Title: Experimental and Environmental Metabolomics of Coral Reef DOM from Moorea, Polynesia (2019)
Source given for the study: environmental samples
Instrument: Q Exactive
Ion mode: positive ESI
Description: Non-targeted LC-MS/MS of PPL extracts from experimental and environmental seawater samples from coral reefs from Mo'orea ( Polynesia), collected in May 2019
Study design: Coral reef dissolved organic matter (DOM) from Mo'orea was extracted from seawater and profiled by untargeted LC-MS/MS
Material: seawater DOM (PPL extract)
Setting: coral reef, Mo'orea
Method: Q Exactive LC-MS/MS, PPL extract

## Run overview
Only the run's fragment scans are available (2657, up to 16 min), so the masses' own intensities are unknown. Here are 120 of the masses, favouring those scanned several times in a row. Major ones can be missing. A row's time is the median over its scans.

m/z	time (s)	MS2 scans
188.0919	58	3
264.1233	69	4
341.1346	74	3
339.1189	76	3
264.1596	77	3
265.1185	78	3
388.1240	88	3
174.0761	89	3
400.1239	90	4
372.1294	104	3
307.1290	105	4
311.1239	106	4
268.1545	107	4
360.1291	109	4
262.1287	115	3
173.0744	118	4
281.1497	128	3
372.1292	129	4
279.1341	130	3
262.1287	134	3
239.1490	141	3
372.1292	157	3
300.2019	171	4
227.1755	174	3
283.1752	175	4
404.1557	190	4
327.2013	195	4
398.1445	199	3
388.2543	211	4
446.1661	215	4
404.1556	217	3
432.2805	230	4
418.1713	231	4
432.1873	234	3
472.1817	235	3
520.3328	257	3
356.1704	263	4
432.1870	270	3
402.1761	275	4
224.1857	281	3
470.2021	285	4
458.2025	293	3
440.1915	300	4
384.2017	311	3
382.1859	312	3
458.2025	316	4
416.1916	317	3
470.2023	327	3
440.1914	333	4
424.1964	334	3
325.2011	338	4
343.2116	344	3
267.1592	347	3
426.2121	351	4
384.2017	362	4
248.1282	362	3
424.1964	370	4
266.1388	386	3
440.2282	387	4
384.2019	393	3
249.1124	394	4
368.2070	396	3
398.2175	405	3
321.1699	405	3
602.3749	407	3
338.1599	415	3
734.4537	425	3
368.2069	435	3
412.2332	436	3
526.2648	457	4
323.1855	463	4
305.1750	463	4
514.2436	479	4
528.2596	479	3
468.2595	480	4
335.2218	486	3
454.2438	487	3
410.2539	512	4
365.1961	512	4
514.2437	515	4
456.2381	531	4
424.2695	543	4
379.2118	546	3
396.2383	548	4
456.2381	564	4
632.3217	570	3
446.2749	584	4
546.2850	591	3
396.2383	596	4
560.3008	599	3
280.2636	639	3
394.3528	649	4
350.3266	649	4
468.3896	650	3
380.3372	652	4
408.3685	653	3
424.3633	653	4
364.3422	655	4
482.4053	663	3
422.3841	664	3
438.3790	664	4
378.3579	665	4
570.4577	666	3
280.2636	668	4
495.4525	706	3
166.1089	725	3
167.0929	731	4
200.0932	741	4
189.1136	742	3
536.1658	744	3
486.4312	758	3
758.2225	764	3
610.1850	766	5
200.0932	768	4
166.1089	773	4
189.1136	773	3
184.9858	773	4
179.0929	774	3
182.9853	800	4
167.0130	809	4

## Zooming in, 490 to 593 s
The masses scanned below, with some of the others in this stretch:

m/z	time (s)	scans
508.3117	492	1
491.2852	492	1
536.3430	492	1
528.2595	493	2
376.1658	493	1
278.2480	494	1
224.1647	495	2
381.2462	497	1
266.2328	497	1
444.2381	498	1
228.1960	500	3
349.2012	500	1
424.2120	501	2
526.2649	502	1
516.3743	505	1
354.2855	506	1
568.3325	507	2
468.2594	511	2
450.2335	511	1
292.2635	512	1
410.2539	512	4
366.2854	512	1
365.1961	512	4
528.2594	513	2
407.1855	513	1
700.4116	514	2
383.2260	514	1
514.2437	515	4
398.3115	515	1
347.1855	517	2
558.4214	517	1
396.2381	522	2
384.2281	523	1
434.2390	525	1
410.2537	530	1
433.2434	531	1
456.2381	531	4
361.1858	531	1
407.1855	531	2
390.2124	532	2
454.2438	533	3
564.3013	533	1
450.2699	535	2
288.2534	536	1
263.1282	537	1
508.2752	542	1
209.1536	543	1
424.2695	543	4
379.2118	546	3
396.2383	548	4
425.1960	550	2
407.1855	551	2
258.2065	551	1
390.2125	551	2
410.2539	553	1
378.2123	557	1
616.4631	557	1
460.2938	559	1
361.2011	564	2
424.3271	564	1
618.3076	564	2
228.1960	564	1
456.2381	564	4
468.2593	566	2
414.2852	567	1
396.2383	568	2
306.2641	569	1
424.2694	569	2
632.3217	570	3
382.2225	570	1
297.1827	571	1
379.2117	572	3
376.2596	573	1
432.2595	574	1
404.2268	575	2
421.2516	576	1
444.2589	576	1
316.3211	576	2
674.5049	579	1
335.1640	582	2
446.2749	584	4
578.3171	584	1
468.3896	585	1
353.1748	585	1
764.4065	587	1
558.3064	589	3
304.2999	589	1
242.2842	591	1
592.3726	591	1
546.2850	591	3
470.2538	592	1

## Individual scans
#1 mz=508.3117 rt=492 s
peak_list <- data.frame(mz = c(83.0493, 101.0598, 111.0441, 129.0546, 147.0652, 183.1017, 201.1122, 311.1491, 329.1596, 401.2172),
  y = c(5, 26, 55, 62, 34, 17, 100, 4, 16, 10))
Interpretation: [M+NH4]+ of C24H42O10, probably O=C(CCCCC(=O)OCCCCOC(=O)CCCCC(=O)OCCCCO)OCCCCO. Estimated probability 0.78. Likely class: Carboxylic acids and derivatives.
Chance of each structure for C24H42O10 [M+NH4]+:
- O=C(CCCCC(=O)OCCCCOC(=O)CCCCC(=O)OCCCCO)OCCCCO 78%
- none of these 22%
Assigned peaks:
- 83.0493: C5H7O+
- 101.0598: C5H9O2+
- 111.0441: C6H7O2+
- 129.0546: C6H9O3+
- 147.0652: C6H11O4+
- 183.1017: C10H15O3+
- 201.1122: C10H17O4+ (piece *C(=O)CCCCC(=O)OCCCCO)

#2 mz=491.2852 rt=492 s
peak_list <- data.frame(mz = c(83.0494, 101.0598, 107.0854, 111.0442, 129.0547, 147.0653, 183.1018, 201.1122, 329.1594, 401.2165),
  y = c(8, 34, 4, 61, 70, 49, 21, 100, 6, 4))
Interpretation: Elutes with scan 1, and the two masses fit one molecule, C24H42O10, as [M+NH4]+ there and [M+H]+ here. [M+H]+ of C24H42O10, probably O=C(CCCCC(=O)OCCCCOC(=O)CCCCC(=O)OCCCCO)OCCCCO. Estimated probability 0.71.
Chance of each structure for C24H42O10 [M+H]+:
- O=C(CCCCC(=O)OCCCCOC(=O)CCCCC(=O)OCCCCO)OCCCCO 71%
- none of these 29%
Assigned peaks:
- 83.0494: C5H7O+
- 101.0598: C5H9O2+
- 111.0442: C6H7O2+
- 129.0547: C6H9O3+
- 147.0653: C6H11O4+
- 183.1018: C10H15O3+
- 201.1122: C10H17O4+ (piece *C(=O)CCCCC(=O)OCCCCO)
- 329.1594: C16H25O7+ (loss of C8H18O3)
- 401.2165: C20H33O8+ (piece *C(=O)CCCCC(=O)OCCCCOC(=O)CCCCC(=O)OCCCCO)

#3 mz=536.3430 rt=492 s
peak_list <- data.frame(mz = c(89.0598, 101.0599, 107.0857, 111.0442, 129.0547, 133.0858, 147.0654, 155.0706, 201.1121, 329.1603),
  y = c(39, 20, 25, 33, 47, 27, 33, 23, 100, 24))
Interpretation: C26H50NO10+; most likely C26H46O10 as [M+NH4]+. No structure assigned. Estimated probability 0.80.
Assigned peaks:
- 89.0598: C4H9O2+
- 101.0599: C5H9O2+
- 107.0857: C8H11+
- 111.0442: C6H7O2+
- 129.0547: C6H9O3+
- 133.0858: C6H13O3+
- 147.0654: C6H11O4+
- 155.0706: C8H11O3+
- 201.1121: C10H17O4+

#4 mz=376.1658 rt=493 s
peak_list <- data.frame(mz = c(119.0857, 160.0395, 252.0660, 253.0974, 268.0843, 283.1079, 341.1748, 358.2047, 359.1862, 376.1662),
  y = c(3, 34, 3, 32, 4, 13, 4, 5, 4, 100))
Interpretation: C22H22N3O3+; most likely C22H21N3O3 as [M+H]+. No structure assigned. Estimated probability 0.72.
Assigned peaks:
- 119.0857: C9H11+
- 160.0395: C9H6NO2+
- 252.0660: C15H10NO3+ (loss of C7H12N2)
- 253.0974: C15H13N2O2+ (loss of C7H9NO)
- 268.0843: C15H12N2O3+•
- 283.1079: C16H15N2O3+ (loss of C6H7N)
- 376.1662: C22H22N3O3+ (precursor)

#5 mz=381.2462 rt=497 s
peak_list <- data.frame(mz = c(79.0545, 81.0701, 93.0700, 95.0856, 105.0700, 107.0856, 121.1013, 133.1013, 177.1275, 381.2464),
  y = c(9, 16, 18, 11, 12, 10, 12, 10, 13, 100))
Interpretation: Tentative formulas, best first: C22H37O3S+ 0.56. If C22H37O3S+: peaks explained: 177.1275 C12H17O+, 133.1013 C10H13+, 121.1013 C9H13+, 107.0856 C8H11+, 105.0700 C8H9+, 95.0856 C7H11+, 93.0700 C7H9+, 81.0701 C6H9+, 79.0545 C6H7+. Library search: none.

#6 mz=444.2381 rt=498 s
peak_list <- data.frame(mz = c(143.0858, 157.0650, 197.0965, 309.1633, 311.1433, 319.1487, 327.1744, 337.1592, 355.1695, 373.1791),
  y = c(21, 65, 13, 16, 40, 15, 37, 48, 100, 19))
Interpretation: C25H34NO6+; most likely C25H30O6 as [M+NH4]+. No structure assigned. Estimated probability 0.72.
Assigned peaks:
- 143.0858: C11H11+
- 157.0650: C11H9O+
- 197.0965: C14H13O+
- 309.1633: C24H21+
- 311.1433: C23H19O+
- 327.1744: C24H23O+
- 355.1695: C25H23O2+
- 373.1791: C25H25O3+

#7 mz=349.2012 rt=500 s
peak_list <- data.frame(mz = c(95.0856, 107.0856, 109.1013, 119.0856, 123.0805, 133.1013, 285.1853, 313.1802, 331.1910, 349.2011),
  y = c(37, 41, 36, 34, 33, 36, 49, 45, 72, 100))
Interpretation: C20H29O5+; most likely C20H28O5 as [M+H]+. No structure assigned. Estimated probability 0.89.
Assigned peaks:
- 95.0856: C7H11+
- 107.0856: C8H11+
- 109.1013: C8H13+
- 119.0856: C9H11+
- 123.0805: C8H11O+
- 133.1013: C10H13+
- 285.1853: C19H25O2+ (loss of CH2O2 + H2O)
- 313.1802: C20H25O3+ (loss of 2 H2O)
- 331.1910: C20H27O4+ (loss of H2O)
- 349.2011: C20H29O5+ (precursor)

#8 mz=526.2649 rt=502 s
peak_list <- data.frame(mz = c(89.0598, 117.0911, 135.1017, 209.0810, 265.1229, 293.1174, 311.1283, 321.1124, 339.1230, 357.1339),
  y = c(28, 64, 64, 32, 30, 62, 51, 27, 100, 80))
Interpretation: Composition C26H40NO10+; not identified further. This scan alone may not settle the call. Much of the strong signal is not assigned to this ion.

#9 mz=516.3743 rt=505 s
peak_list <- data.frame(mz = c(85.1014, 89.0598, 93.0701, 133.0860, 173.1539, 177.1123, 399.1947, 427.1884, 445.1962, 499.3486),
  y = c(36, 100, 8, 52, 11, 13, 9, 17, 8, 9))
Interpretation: Tentative composition C24H54NO10+. Estimated probability 0.79.
Chance of each structure for C24H50O10 [M+NH4]+:
- CCCCCCOCCOCCOCCOCCOCCOCCOCCOCCOCCO 23%
- CCC(C)CCOCCOCCOCCOCCOCCOCCOCCOCCOCCO (in silico) 3%
- none of these 74%
Assigned peaks:
- 85.1014: C6H13+
- 89.0598: C4H9O2+
- 93.0701: C7H9+
- 133.0860: C6H13O3+
- 173.1539: C10H21O2+
- 177.1123: C8H17O4+
- 499.3486: C24H51O10+ (loss of NH3)

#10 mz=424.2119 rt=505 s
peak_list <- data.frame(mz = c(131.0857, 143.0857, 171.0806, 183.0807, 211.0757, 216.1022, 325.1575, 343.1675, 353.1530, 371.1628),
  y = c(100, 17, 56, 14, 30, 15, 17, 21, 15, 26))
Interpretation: C25H30NO5+; most likely C25H29NO5 as [M+H]+. No structure assigned. Estimated probability 0.83.
Assigned peaks:
- 131.0857: C10H11+
- 143.0857: C11H11+
- 171.0806: C12H11O+
- 183.0807: C13H11O+
- 211.0757: C14H11O2+
- 216.1022: C13H14NO2+
- 353.1530: C25H21O2+

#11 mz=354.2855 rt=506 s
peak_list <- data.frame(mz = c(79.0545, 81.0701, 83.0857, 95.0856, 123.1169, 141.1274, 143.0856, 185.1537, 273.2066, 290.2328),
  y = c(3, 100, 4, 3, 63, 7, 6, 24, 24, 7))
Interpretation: Fragments with one fitting formula: 143.0856 C11H11+, 141.1274 C9H17O+, 123.1169 C9H15+, 81.0701 C6H9+. Formula: undetermined. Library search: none.

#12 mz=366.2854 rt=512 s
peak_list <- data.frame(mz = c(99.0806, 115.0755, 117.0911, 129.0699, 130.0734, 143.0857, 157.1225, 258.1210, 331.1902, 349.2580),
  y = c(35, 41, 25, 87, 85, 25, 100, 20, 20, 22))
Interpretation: C18H40NO6+; most likely C18H36O6 as [M+NH4]+. No structure assigned. This scan alone may not settle the call. Estimated probability 0.89.
Assigned peaks:
- 99.0806: C6H11O+
- 115.0755: C6H11O2+
- 117.0911: C6H13O2+
- 129.0699: C10H9+
- 143.0857: C11H11+
- 157.1225: C9H17O2+
- 349.2580: C18H37O6+ (loss of NH3)

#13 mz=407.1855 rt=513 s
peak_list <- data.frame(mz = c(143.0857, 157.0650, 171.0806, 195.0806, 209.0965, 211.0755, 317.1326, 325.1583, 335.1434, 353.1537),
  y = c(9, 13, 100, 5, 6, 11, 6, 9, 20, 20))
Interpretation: C25H27O5+; most likely C25H26O5 as [M+H]+. No structure assigned. Estimated probability 0.72.
Assigned peaks:
- 143.0857: C11H11+
- 157.0650: C11H9O+
- 171.0806: C12H11O+
- 195.0806: C14H11O+
- 209.0965: C15H13O+ (loss of C10H14O4)
- 211.0755: C14H11O2+ (loss of C11H16O3)
- 317.1326: C25H17+
- 325.1583: C24H21O+
- 335.1434: C25H19O+
- 353.1537: C25H21O2+ (loss of 3 H2O)

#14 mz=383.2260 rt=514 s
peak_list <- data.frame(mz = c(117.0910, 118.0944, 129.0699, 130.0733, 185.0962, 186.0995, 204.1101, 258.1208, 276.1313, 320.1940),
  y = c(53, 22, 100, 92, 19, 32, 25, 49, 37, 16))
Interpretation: Composition C20H32NO6+; not identified further. What was isolated is the M+1 isotope of that ion.

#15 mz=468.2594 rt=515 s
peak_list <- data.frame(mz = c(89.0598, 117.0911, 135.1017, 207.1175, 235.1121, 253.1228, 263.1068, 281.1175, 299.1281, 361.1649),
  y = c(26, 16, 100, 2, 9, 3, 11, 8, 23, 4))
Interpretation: C24H38NO8+; most likely C24H34O8 as [M+NH4]+. No structure assigned. This scan alone may not settle the call. Estimated probability 0.91.
Assigned peaks:
- 89.0598: C4H9O2+
- 117.0911: C6H13O2+
- 135.1017: C6H15O3+
- 235.1121: C17H15O+

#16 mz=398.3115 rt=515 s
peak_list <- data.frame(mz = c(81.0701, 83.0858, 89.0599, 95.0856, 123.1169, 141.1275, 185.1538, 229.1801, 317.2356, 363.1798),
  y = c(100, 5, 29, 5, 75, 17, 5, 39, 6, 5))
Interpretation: Tentative composition C19H44NO7+. Estimated probability 0.67.
Assigned peaks:
- 81.0701: C6H9+
- 83.0858: C6H11+
- 89.0599: C4H9O2+
- 95.0856: C7H11+
- 123.1169: C9H15+
- 141.1275: C9H17O+
- 185.1538: C11H21O2+

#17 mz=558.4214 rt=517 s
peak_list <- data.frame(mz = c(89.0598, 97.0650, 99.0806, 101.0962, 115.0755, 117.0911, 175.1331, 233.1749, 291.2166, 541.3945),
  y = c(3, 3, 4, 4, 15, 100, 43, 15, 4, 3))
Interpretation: [M+NH4]+ of C27H56O10; best candidate, uncertain: PPG (9), CC(O)COC(C)COC(C)COC(C)COC(C)COC(C)COC(C)COC(C)COC(C)CO. Estimated probability 0.67.
Chance of each structure for C27H56O10 [M+NH4]+:
- PPG (9), CC(O)COC(C)COC(C)COC(C)COC(C)COC(C)COC(C)COC(C)COC(C)CO 67%
- none of these 33%
Assigned peaks:
- 99.0806: C6H11O+
- 101.0962: C6H13O+
- 115.0755: C6H11O2+
- 117.0911: C6H13O2+
- 175.1331: C9H19O3+
- 233.1749: C12H25O4+

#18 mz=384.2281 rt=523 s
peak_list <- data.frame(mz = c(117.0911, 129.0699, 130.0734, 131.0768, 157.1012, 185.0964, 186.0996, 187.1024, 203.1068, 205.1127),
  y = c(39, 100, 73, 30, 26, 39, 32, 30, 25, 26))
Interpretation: Fragments with one fitting formula: 157.1012 C12H13+, 129.0699 C10H9+, 117.0911 C6H13O2+. Tentative formulas, best first: C22H30N3O3+ 0.28. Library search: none.

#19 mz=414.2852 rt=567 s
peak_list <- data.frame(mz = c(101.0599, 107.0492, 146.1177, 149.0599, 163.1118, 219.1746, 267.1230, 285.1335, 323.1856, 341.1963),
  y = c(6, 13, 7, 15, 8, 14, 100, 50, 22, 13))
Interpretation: Composition C22H40NO6+; not identified further. Much of the strong signal is not assigned to this ion.

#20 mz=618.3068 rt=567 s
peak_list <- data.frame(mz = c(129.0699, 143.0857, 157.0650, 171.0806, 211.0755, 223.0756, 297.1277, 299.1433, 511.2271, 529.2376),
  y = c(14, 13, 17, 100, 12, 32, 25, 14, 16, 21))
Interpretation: C36H44NO8+; most likely C36H40O8 as [M+NH4]+. No structure assigned. Estimated probability 0.80.
Assigned peaks:
- 129.0699: C10H9+
- 143.0857: C11H11+
- 157.0650: C11H9O+
- 171.0806: C12H11O+
- 211.0755: C14H11O2+
- 223.0756: C15H11O2+
- 297.1277: C22H17O+
- 299.1433: C22H19O+
- 529.2376: C36H33O4+

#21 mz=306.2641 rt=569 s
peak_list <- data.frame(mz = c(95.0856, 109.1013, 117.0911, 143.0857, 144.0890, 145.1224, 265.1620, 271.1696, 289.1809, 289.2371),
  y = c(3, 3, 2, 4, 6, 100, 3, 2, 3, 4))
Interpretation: Tentative composition C16H36NO4+. Estimated probability 0.67.
Assigned peaks:
- 145.1224: C8H17O2+ (loss of C8H19NO2)
- 289.2371: C16H33O4+ (loss of NH3)

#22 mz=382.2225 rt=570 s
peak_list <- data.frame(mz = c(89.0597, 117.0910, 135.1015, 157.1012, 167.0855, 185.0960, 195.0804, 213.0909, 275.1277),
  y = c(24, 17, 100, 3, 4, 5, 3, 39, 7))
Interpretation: C20H32NO6+; most likely C20H28O6 as [M+NH4]+. No structure assigned. Estimated probability 0.88.
Assigned peaks:
- 89.0597: C4H9O2+
- 117.0910: C6H13O2+
- 135.1015: C6H15O3+
- 167.0855: C13H11+
- 185.0960: C13H13O+

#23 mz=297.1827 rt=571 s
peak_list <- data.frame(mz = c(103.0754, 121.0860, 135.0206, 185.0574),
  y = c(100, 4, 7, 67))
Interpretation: Fragments with one fitting formula: 103.0754 C5H11O2+. Tentative formulas, best first: C13H30O5P+ 0.31. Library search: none.

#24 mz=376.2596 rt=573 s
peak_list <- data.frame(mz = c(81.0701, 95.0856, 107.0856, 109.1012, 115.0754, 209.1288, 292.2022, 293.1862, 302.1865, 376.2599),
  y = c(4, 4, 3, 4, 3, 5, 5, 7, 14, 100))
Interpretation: Tentative composition C21H34N3O3+. This scan alone may not settle the call. Estimated probability 0.81.
Assigned peaks:
- 81.0701: C6H9+
- 95.0856: C7H11+
- 107.0856: C8H11+
- 109.1012: C8H13+
- 115.0754: C6H11O2+
- 209.1288: C11H17N2O2+ (loss of C10H17NO)
- 292.2022: C16H26N3O2+ (loss of C5H8O)
- 293.1862: C16H25N2O3+ (loss of C5H9N)
- 302.1865: C17H24N3O2+ (loss of C4H10O)
- 376.2599: C21H34N3O3+ (precursor)

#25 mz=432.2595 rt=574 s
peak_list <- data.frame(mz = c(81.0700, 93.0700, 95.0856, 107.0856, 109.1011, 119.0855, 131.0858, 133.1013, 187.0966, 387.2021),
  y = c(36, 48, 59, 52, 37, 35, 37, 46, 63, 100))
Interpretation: Tentative composition C21H38NO8+. Estimated probability 0.84.
Assigned peaks:
- 81.0700: C6H9+
- 93.0700: C7H9+
- 95.0856: C7H11+
- 107.0856: C8H11+
- 109.1011: C8H13+
- 119.0855: C9H11+
- 131.0858: C10H11+
- 133.1013: C10H13+
- 187.0966: C9H15O4+
- 387.2021: C19H31O8+ (loss of C2H7N)

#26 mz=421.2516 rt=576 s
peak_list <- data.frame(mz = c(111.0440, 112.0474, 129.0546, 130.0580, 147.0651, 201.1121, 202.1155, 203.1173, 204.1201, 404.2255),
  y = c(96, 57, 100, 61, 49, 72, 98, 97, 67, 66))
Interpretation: Probably not a sample metabolite as such: magnesium adduct ion, MgC18H39NO8+. Estimated probability 0.69.

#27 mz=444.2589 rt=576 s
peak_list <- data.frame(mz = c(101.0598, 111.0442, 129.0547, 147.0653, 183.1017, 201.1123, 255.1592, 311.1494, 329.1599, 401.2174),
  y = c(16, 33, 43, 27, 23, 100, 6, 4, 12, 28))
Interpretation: Tentative composition C22H38NO8+. This ion alone may not settle the call. Estimated probability 0.67.
Assigned peaks:
- 101.0598: C5H9O2+
- 111.0442: C6H7O2+
- 129.0547: C6H9O3+
- 147.0653: C6H11O4+
- 183.1017: C10H15O3+
- 201.1123: C10H17O4+
- 255.1592: C14H23O4+ (loss of C8H15NO4)
- 311.1494: C16H23O6+ (loss of C6H15NO2)
- 329.1599: C16H25O7+ (loss of C6H13NO)
- 401.2174: C20H33O8+ (loss of C2H5N)

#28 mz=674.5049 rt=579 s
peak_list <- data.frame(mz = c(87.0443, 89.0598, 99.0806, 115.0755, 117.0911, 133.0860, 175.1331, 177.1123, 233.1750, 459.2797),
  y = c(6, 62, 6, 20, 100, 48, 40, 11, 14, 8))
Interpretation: [M+NH4]+ of C33H68O12; best candidate, uncertain: PPG (11), CC(O)COC(C)COC(C)COC(C)COC(C)COC(C)COC(C)COC(C)COC(C)COC(C)COC(C)CO. Estimated probability 0.67.
Chance of each structure for C33H68O12 [M+NH4]+:
- PPG (11), CC(O)COC(C)COC(C)COC(C)COC(C)COC(C)COC(C)COC(C)COC(C)COC(C)COC(C)CO 67%
- none of these 33%
Assigned peaks:
- 87.0443: C4H7O2+
- 89.0598: C4H9O2+
- 99.0806: C6H11O+
- 115.0755: C6H11O2+
- 117.0911: C6H13O2+
- 133.0860: C6H13O3+
- 175.1331: C9H19O3+
- 177.1123: C8H17O4+
- 233.1750: C12H25O4+
- 459.2797: C20H43O11+

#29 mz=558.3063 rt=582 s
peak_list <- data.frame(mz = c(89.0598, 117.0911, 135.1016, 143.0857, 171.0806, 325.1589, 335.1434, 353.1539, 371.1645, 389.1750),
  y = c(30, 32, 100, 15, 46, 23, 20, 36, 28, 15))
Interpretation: Fragments with one fitting formula: 143.0857 C11H11+, 135.1016 C6H15O3+, 117.0911 C6H13O2+, 89.0598 C4H9O2+. Possible markers: 89.0598 (polyethylene glycol unit). Formula: undetermined. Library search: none.

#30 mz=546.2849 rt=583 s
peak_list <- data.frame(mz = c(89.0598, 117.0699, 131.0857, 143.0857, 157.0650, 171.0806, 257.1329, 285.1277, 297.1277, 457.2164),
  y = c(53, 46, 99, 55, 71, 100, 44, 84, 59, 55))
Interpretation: C33H40NO6+; most likely C33H36O6 as [M+NH4]+. No structure assigned. Estimated probability 0.86.
Assigned peaks:
- 117.0699: C9H9+
- 131.0857: C10H11+
- 143.0857: C11H11+
- 157.0650: C11H9O+
- 171.0806: C12H11O+
- 257.1329: C20H17+
- 285.1277: C21H17O+
- 297.1277: C22H17O+
- 457.2164: C33H29O2+

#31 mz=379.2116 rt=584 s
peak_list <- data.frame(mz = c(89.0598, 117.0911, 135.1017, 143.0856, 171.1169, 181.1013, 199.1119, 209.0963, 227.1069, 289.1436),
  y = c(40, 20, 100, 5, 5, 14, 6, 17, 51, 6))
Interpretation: C21H31O6+; most likely C21H30O6 as [M+H]+. No structure assigned. Estimated probability 0.72.
Assigned peaks:
- 117.0911: C6H13O2+
- 135.1017: C6H15O3+
- 143.0856: C11H11+
- 171.1169: C13H15+
- 181.1013: C14H13+
- 199.1119: C14H15O+ (loss of C7H16O5)
- 289.1436: C17H21O4+ (loss of C4H10O2)

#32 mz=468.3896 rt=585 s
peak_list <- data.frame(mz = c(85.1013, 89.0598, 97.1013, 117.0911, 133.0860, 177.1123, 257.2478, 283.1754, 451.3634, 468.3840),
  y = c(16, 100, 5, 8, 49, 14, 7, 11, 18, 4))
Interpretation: C24H54NO7+; most likely C24H50O7 as [M+NH4]+. No structure assigned. Estimated probability 0.80.
Chance of each structure for C24H50O7 [M+NH4]+:
- Hexaethylene glycol monododecyl ether, CCCCCCCCCCCCOCCOCCOCCOCCOCCOCCO 38%
- CCCCCCCCCCC(C)OCCOCCOCCOCCOCCOCCO (in silico) 5%
- none of these 57%
Assigned peaks:
- 85.1013: C6H13+
- 97.1013: C7H13+
- 117.0911: C6H13O2+
- 257.2478: C16H33O2+
- 283.1754: C12H27O7+ (loss of C12H27N)
- 451.3634: C24H51O7+ (loss of NH3)

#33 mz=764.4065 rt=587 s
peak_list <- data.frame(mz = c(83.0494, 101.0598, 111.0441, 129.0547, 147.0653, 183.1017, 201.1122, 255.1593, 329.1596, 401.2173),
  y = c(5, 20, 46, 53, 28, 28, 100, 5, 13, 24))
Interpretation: C36H62NO16+; most likely C36H58O16 as [M+NH4]+. No structure assigned. Estimated probability 0.83.
Chance of each structure for C36H58O16 [M+NH4]+:
- O=C(O)CCCCC(=O)OCCCCOC(=O)CCCCC(=O)OCCCCOC(=O)CCCCC(=O)OCCCCOC(=O)CCCCC(=O)O (in silico) 16%
- none of these 84%
Assigned peaks:
- 83.0494: C5H7O+
- 101.0598: C5H9O2+
- 111.0441: C6H7O2+
- 129.0547: C6H9O3+
- 147.0653: C6H11O4+
- 183.1017: C10H15O3+
- 201.1122: C10H17O4+
- 255.1593: C14H23O4+
- 329.1596: C16H25O7+
- 401.2173: C20H33O8+

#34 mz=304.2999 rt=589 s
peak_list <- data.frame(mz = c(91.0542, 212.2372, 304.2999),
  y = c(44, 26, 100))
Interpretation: [M]+ of C21H38N: Benzododecinium, CCCCCCCCCCCC[N+](C)(C)Cc1ccccc1, or an isomer much like it. Estimated probability 0.97. Likely class: Benzene and substituted derivatives.
Assigned peaks:
- 91.0542: C7H7+
- 212.2372: C14H30N+ (loss of C7H8)
- 304.2999: C21H38N+ (precursor)

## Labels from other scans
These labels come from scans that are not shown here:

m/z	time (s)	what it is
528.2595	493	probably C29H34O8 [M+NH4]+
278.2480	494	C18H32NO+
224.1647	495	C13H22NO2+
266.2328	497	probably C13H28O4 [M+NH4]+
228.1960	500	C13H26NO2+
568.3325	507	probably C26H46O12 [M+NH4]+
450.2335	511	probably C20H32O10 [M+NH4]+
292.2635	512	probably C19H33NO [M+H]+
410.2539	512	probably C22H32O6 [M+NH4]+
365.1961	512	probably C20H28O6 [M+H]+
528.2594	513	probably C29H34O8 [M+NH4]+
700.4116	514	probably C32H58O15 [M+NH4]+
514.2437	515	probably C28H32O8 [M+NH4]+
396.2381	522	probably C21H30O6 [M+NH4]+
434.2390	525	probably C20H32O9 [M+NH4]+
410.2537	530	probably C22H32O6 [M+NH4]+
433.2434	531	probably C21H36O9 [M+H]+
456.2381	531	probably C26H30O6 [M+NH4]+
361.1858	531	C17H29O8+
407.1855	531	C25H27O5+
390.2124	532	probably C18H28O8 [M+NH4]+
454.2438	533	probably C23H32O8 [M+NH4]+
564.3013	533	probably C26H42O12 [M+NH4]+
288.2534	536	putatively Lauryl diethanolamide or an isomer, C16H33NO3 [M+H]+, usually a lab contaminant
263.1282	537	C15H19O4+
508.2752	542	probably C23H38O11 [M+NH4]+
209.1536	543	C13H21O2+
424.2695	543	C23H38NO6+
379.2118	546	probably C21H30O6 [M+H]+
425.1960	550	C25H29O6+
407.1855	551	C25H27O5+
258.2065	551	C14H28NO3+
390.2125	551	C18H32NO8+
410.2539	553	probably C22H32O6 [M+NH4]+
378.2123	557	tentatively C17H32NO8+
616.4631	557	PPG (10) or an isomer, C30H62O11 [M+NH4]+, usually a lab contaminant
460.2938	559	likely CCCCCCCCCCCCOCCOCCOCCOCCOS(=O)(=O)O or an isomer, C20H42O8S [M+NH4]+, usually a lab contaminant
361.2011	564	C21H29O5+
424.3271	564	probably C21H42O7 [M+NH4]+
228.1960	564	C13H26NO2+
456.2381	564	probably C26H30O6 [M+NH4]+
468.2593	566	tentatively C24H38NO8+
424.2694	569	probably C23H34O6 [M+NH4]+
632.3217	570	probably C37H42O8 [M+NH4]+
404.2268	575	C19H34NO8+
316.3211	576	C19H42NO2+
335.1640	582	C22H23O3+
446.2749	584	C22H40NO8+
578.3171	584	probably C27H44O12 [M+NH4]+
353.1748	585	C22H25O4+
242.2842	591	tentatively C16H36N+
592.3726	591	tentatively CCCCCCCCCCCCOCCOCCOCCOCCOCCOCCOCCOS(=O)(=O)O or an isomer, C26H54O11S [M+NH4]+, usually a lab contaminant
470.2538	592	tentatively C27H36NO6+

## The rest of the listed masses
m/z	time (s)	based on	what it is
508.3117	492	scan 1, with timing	probably [M+NH4]+ of the molecule that gives 491.2852 (C24H42O10), usually a lab contaminant
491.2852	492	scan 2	likely O=C(CCCCC(=O)OCCCCOC(=O)CCCCC(=O)OCCCCO)OCCCCO, C24H42O10 [M+H]+, usually a lab contaminant
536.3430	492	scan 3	probably C26H46O10 [M+NH4]+
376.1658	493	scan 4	probably C22H21N3O3 [M+H]+
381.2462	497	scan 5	unlabelled
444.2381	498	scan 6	probably C25H30O6 [M+NH4]+
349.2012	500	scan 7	probably C20H28O5 [M+H]+
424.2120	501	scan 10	probably C25H29NO5 [M+H]+
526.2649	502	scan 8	probably C26H40NO10+ (the spectrum may be mixed)
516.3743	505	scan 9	tentatively C24H54NO10+
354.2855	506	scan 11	unlabelled
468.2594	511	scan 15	probably C24H34O8 [M+NH4]+
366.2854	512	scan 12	probably C18H36O6 [M+NH4]+
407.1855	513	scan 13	probably C25H26O5 [M+H]+
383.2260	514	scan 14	perhaps an isotope peak of C20H32NO6+
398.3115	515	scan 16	tentatively C19H44NO7+
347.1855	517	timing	probably [M+H-H2O]+ of the molecule that gives 365.1961 (C20H28O6)
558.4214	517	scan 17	tentatively PPG (9), C27H56O10 [M+NH4]+, usually a lab contaminant
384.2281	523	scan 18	unlabelled
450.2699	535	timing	probably [M+NH4]+ of the molecule that gives 433.2434 (C21H36O9)
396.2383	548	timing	probably [M+NH4]+ of the molecule that gives 379.2118 (C21H30O6)
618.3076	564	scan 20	probably C36H40O8 [M+NH4]+
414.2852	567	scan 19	probably C22H40NO6+ (the spectrum may be mixed)
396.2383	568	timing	probably [M+NH4]+ of the molecule that gives 379.2117 (C21H30O6)
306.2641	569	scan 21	tentatively C16H36NO4+
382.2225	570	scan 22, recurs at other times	probably C20H28O6 [M+NH4]+ (perhaps background, or a peak's tail)
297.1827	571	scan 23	unlabelled
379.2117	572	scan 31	probably C21H30O6 [M+H]+
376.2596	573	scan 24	tentatively C21H34N3O3+
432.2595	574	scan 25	tentatively C21H38NO8+
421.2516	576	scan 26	probably a magnesium adduct ion
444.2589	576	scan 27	tentatively C22H38NO8+
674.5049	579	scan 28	tentatively PPG (11), C33H68O12 [M+NH4]+, usually a lab contaminant
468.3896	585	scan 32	probably C24H50O7 [M+NH4]+
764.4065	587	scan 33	probably C36H58O16 [M+NH4]+
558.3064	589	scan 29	unlabelled
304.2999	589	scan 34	Benzododecinium or an isomer, C21H38N [M]+, usually a lab contaminant
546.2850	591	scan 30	probably C33H36O6 [M+NH4]+

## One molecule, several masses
- At 492 s, 2 masses probably come from one molecule, likely O=C(CCCCC(=O)OCCCCOC(=O)CCCCC(=O)OCCCCO)OCCCCO (C24H42O10), usually a lab contaminant: 491.2852 [M+H]+ and 508.3117 [M+NH4]+.
- At 512 s, 2 masses probably come from one molecule, C20H28O6: 365.1961 [M+H]+ and 347.1855 [M+H-H2O]+.
- At 531 s, 2 masses probably come from one molecule, C21H36O9: 433.2434 [M+H]+ and 450.2699 [M+NH4]+.
- At 546 s, 2 masses probably come from one molecule, C21H30O6: 379.2118 [M+H]+ and 396.2383 [M+NH4]+.
- At 572 s, 2 masses probably come from one molecule, C21H30O6: 379.2117 [M+H]+ and 396.2383 [M+NH4]+.